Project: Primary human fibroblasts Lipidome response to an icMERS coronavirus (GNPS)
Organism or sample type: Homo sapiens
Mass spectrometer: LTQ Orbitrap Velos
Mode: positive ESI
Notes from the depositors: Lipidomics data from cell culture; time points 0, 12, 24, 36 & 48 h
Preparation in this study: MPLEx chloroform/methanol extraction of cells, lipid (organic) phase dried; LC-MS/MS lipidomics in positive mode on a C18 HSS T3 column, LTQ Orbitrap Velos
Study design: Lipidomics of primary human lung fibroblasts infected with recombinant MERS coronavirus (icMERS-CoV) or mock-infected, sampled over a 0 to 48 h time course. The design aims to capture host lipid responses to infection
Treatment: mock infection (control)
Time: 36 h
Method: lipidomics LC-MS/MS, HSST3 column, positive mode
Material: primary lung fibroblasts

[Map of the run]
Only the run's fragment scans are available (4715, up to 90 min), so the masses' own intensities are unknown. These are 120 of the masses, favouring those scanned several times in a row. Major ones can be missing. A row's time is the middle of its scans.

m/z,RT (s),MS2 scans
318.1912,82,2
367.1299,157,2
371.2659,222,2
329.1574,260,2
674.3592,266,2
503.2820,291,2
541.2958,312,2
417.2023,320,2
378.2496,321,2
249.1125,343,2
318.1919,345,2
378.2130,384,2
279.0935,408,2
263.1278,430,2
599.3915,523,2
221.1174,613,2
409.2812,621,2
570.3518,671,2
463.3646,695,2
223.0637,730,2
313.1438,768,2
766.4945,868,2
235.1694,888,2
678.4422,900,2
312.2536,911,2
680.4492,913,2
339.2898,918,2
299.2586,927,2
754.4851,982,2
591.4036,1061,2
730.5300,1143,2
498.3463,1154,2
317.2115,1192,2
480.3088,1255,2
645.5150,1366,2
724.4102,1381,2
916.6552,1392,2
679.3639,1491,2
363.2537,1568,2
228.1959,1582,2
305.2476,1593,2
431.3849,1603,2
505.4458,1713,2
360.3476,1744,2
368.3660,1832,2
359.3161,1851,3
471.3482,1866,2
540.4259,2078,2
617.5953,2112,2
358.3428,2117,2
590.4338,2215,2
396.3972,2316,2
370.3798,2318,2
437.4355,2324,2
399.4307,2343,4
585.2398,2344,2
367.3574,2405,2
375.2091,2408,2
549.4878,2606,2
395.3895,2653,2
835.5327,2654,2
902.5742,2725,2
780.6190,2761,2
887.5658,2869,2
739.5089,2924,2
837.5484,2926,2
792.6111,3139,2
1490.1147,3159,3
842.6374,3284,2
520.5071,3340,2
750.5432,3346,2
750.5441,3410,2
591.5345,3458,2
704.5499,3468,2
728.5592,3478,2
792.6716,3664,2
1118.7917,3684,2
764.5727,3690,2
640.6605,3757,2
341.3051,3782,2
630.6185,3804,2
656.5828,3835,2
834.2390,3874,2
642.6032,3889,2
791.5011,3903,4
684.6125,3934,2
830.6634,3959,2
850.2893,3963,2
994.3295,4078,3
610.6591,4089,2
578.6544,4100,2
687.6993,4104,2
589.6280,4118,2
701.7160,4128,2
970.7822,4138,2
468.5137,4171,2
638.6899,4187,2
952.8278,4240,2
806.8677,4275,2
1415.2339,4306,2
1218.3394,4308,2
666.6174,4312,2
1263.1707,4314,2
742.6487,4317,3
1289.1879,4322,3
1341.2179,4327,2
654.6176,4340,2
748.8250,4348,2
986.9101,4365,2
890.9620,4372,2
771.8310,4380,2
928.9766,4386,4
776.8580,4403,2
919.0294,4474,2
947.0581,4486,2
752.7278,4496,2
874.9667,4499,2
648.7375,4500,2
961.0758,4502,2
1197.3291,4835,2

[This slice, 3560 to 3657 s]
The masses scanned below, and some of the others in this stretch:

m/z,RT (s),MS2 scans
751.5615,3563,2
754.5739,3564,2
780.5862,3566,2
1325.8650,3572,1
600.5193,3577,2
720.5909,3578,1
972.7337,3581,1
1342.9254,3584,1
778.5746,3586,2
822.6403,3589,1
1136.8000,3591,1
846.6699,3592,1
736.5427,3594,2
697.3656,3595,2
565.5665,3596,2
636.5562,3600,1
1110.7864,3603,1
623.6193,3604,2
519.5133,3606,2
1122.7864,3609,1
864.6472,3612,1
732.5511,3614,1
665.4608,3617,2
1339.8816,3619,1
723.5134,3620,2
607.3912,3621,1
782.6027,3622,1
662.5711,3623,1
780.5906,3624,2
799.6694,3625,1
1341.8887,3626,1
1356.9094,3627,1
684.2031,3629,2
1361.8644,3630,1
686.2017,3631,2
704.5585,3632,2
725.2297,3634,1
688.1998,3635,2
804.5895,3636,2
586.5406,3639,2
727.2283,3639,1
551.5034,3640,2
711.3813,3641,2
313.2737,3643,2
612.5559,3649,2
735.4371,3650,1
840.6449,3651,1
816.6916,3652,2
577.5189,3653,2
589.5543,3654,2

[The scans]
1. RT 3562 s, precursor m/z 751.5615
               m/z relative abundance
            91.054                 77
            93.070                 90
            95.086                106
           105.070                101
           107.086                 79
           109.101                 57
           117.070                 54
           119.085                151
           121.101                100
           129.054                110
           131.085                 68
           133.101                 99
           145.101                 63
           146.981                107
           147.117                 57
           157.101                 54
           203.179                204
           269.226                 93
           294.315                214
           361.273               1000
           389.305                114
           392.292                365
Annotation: Small ions: 157.101 C12H13+, 147.117 C11H15+, 145.101 C11H13+, 133.101 C10H13+, 131.085 C10H11+, 121.101 C9H13+, 119.085 C9H11+, 117.070 C9H9+, 109.101 C8H13+, 107.086 C8H11+, 105.070 C8H9+, 95.086 C7H11+, 93.070 C7H9+, 91.054 C7H7+.

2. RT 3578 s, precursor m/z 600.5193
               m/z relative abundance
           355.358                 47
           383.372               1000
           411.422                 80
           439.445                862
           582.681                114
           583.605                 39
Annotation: Ion formula C35H70NO6+; adduct and structure open. This scan alone may not settle the call.

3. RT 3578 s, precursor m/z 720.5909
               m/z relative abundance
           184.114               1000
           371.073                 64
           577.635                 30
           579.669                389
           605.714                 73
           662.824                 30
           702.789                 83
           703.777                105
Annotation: Best ion formula, uncertain: C40H83NO7P+. This scan alone may not settle the call.

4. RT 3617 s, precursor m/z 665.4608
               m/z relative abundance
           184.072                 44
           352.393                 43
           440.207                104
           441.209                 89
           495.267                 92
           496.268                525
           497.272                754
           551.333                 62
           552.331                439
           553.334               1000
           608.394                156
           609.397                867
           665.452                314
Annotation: Best ion formula, uncertain: C42H64O4P+. The selected precursor is its M+2 isotope peak.

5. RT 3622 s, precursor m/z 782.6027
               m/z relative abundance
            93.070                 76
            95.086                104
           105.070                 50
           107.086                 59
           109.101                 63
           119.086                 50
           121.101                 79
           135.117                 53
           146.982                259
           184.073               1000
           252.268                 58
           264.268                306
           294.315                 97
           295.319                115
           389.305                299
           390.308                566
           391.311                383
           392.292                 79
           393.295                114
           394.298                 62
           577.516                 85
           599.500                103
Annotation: Small ions: 135.117 C10H15+, 121.101 C9H13+, 119.086 C9H11+, 109.101 C8H13+, 107.086 C8H11+, 95.086 C7H11+, 93.070 C7H9+.

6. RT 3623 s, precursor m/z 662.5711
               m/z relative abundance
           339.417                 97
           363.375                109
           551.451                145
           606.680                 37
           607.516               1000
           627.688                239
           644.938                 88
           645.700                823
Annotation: Ion formula C41H76NO5+; adduct and structure open. This scan alone may not settle the call. Much of the strong signal is not assigned to this ion.

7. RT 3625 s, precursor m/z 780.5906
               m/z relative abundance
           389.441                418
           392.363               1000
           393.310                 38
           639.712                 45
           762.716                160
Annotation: Likely the lipid PE 40:3 (C45H84NO8P, [M+H-H2O]+).

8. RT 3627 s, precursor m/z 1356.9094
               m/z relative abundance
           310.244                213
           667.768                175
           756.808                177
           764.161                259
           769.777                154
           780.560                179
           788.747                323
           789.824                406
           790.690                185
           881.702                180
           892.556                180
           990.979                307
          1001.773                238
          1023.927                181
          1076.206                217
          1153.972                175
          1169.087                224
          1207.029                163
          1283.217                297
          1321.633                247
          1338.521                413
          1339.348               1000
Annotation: Best ion formula, uncertain: C68H130N3O23+. Another ion of the same compound would help confirm this. Much of the strong signal is not assigned to this ion.

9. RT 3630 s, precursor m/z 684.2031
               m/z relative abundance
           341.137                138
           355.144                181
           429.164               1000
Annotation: Likely siloxane background ion. This scan alone may not settle the call.

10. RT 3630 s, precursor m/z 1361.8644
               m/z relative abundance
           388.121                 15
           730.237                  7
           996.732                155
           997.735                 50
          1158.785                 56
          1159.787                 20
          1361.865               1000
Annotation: C68H126N2NaO23+; most likely C68H126N2O23 as [M+Na]+. No structure assigned.
Peaks:
  1361.865: C68H126N2NaO23+ (precursor)
  1158.785: C60H113NNaO18+
Structure candidates for C68H126N2O23 [M+Na]+, most likely first:
  0.12 Gb4Cer d18:1/24:0, CCCCCCCCCCCCCC=CC(O)C(COC1OC(CO)C(OC2OC(CO)C(OC3OC(CO)C(O)C(OC4OC(CO)C(O)C(O)C4NC(C)=O)C3O)C(O)C2O)C(O)C1O)NC(=O)CCCCCCCCCCCCCCCCCCCCCCC
  0.88 none of these

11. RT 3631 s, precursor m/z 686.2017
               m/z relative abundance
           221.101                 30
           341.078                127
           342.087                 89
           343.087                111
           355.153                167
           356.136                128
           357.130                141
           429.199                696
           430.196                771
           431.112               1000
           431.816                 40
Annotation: Likely siloxane background ion. This scan alone may not settle the call.

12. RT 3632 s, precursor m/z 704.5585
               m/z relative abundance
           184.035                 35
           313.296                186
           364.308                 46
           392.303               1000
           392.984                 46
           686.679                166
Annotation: Best ion formula, uncertain: C39H79NO7P+.

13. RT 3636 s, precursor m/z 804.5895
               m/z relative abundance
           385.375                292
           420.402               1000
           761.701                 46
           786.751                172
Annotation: Ion formula C47H83NO7P+; adduct and structure open. This scan alone may not settle the call. Much of the strong signal is not assigned to this ion.

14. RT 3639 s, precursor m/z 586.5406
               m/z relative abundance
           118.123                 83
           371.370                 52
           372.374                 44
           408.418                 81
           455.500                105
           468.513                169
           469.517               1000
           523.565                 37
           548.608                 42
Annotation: Best ion formula, uncertain: C35H72NO5+. This scan alone may not settle the call.

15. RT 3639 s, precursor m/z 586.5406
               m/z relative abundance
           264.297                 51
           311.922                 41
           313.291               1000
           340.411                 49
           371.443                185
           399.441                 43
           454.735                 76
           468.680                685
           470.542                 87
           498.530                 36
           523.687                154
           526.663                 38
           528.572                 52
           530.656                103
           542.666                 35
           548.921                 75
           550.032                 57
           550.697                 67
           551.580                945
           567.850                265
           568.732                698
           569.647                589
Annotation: Best ion formula, uncertain: C35H72NO5+. This scan alone may not settle the call. Much of the strong signal is not assigned to this ion.

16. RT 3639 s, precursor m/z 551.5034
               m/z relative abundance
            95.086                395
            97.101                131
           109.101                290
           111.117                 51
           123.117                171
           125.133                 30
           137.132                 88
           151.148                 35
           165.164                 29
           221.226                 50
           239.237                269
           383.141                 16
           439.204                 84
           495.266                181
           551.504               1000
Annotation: Ion formula C35H67O4+; adduct and structure open. Class: Glycerolipids.
Peaks:
  551.504: C35H67O4+ (precursor)
  239.237: C16H31O+
  221.226: C16H29+
  165.164: C12H21+
  151.148: C11H19+
  137.132: C10H17+
  125.133: C9H17+
  123.117: C9H15+
  111.117: C8H15+
  109.101: C8H13+
  97.101: C7H13+
  95.086: C7H11+

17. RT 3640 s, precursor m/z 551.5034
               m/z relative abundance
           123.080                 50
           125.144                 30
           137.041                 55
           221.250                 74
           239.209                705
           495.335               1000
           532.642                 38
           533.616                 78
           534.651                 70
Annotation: Ion formula C35H67O4+; adduct and structure open. This scan alone may not settle the call.

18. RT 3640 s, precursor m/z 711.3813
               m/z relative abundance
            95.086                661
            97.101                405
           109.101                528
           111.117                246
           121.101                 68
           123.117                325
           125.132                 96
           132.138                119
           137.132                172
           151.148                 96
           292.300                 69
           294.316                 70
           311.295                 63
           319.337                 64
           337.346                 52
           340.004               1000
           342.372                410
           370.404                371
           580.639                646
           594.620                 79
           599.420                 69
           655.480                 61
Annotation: Small ions: 151.148 C11H19+, 137.132 C10H17+, 132.138 C7H18NO+, 125.132 C9H17+, 123.117 C9H15+, 121.101 C9H13+, 111.117 C8H15+, 109.101 C8H13+, 97.101 C7H13+, 95.086 C7H11+.

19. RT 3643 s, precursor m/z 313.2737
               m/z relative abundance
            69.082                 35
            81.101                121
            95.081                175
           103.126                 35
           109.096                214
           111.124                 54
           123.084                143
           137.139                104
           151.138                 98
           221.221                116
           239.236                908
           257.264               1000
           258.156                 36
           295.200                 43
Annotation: Best ion formula, uncertain: C19H37O3+.

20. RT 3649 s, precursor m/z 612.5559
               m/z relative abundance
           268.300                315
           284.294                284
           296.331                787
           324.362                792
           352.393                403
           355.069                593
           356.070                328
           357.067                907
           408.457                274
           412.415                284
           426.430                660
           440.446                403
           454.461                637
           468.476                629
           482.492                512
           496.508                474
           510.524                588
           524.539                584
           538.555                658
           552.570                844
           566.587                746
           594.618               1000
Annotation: Ion formula C37H74NO5+; adduct and structure open.
Peaks:
  538.555: C35H72NO2+ (C2H2O3 lost)
  524.539: C34H70NO2+ (C3H4O3 lost)
  510.524: C33H68NO2+
  496.508: C32H66NO2+
  482.492: C31H64NO2+
  468.476: C30H62NO2+
  454.461: C29H60NO2+
  440.446: C28H58NO2+
  426.430: C27H56NO2+
  412.415: C26H54NO2+
  408.457: C28H58N+
  352.393: C24H50N+
  324.362: C22H46N+
  296.331: C20H42N+
  284.294: C18H38NO+
  268.300: C18H38N+

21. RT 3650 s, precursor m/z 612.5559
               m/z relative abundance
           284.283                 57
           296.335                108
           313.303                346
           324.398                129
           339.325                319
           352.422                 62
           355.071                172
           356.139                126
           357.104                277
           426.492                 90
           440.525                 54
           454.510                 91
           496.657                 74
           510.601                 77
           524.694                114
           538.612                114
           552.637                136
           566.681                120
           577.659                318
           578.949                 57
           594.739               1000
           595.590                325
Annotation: Best ion formula, uncertain: C37H74NO5+. Much of the strong signal is not assigned to this ion.

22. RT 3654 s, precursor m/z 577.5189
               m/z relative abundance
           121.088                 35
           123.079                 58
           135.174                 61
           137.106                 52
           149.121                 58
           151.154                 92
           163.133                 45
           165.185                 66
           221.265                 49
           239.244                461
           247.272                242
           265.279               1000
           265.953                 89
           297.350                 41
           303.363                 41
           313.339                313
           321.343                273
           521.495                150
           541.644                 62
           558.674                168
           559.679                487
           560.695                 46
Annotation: Ion formula C37H69O4+; adduct and structure open. This scan alone may not settle the call.

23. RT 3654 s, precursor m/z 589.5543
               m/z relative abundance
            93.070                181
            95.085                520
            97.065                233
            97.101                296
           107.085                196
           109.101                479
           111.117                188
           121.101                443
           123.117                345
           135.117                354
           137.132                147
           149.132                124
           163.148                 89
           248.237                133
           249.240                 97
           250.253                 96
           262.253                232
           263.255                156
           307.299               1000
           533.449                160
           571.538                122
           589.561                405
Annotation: C39H73O3+; most likely C39H72O3 as [M+H]+. No structure assigned.
Peaks:
  589.561: C39H73O3+ (precursor)
  307.299: C21H39O+
  163.148: C12H19+
  149.132: C11H17+
  137.132: C10H17+
  135.117: C10H15+
  123.117: C9H15+
  121.101: C9H13+
  111.117: C8H15+
  109.101: C8H13+
  107.085: C8H11+
  97.101: C7H13+
  97.065: C6H9O+
  95.085: C7H11+
  93.070: C7H9+

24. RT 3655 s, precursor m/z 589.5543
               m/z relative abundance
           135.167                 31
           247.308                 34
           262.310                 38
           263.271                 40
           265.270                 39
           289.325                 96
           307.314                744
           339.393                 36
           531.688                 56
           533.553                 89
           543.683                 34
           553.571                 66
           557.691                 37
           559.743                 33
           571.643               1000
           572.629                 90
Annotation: Ion formula C39H73O3+; adduct and structure open. This scan alone may not settle the call. Much of the strong signal is not assigned to this ion.

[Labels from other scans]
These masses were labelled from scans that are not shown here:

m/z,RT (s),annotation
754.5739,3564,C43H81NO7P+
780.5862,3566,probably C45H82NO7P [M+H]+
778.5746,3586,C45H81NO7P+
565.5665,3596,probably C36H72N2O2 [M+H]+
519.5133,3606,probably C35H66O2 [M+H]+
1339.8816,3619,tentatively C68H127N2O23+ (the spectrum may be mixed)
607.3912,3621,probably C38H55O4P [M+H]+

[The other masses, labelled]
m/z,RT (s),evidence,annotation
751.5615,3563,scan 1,unlabelled
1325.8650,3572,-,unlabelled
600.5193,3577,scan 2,probably C35H70NO6+
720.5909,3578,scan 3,tentatively C40H83NO7P+
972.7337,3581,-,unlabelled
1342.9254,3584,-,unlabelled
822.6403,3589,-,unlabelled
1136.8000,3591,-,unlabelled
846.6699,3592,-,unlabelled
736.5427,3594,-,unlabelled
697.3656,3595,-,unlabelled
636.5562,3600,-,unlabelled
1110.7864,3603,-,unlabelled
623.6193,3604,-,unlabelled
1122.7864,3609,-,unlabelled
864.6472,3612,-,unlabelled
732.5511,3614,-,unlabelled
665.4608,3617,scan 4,perhaps an isotope peak of C42H64O4P+
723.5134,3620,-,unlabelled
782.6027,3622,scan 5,unlabelled
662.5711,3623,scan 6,probably C41H76NO5+ (the spectrum may be mixed)
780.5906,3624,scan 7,"likely PE 40:3, C45H84NO8P [M+H-H2O]+"
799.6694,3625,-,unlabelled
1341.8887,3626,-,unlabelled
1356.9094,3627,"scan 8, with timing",probably [M+NH4]+ of the molecule that gives 1361.8644 (C68H126N2O23)
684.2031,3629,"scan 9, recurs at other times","probably a siloxane background ion (perhaps background, or a peak's tail)"
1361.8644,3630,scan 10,probably C68H126N2O23 [M+Na]+
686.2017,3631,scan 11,probably a siloxane background ion
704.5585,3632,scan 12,tentatively C39H79NO7P+
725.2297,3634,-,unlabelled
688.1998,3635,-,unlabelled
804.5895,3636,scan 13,probably C47H83NO7P+ (the spectrum may be mixed)
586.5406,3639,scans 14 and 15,tentatively C35H72NO5+
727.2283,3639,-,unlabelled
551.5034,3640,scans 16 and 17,C35H67O4+
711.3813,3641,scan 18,unlabelled
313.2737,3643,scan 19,tentatively C19H37O3+
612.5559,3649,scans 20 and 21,C37H74NO5+
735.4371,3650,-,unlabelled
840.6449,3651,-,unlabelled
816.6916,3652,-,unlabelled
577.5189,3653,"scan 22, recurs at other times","probably C37H69O4+ (perhaps background, or a peak's tail)"
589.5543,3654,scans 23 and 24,probably C39H72O3 [M+H]+

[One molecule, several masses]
- At 3630 s, 2 masses probably come from one molecule, C68H126N2O23: 1361.8644 [M+Na]+ and 1356.9094 [M+NH4]+.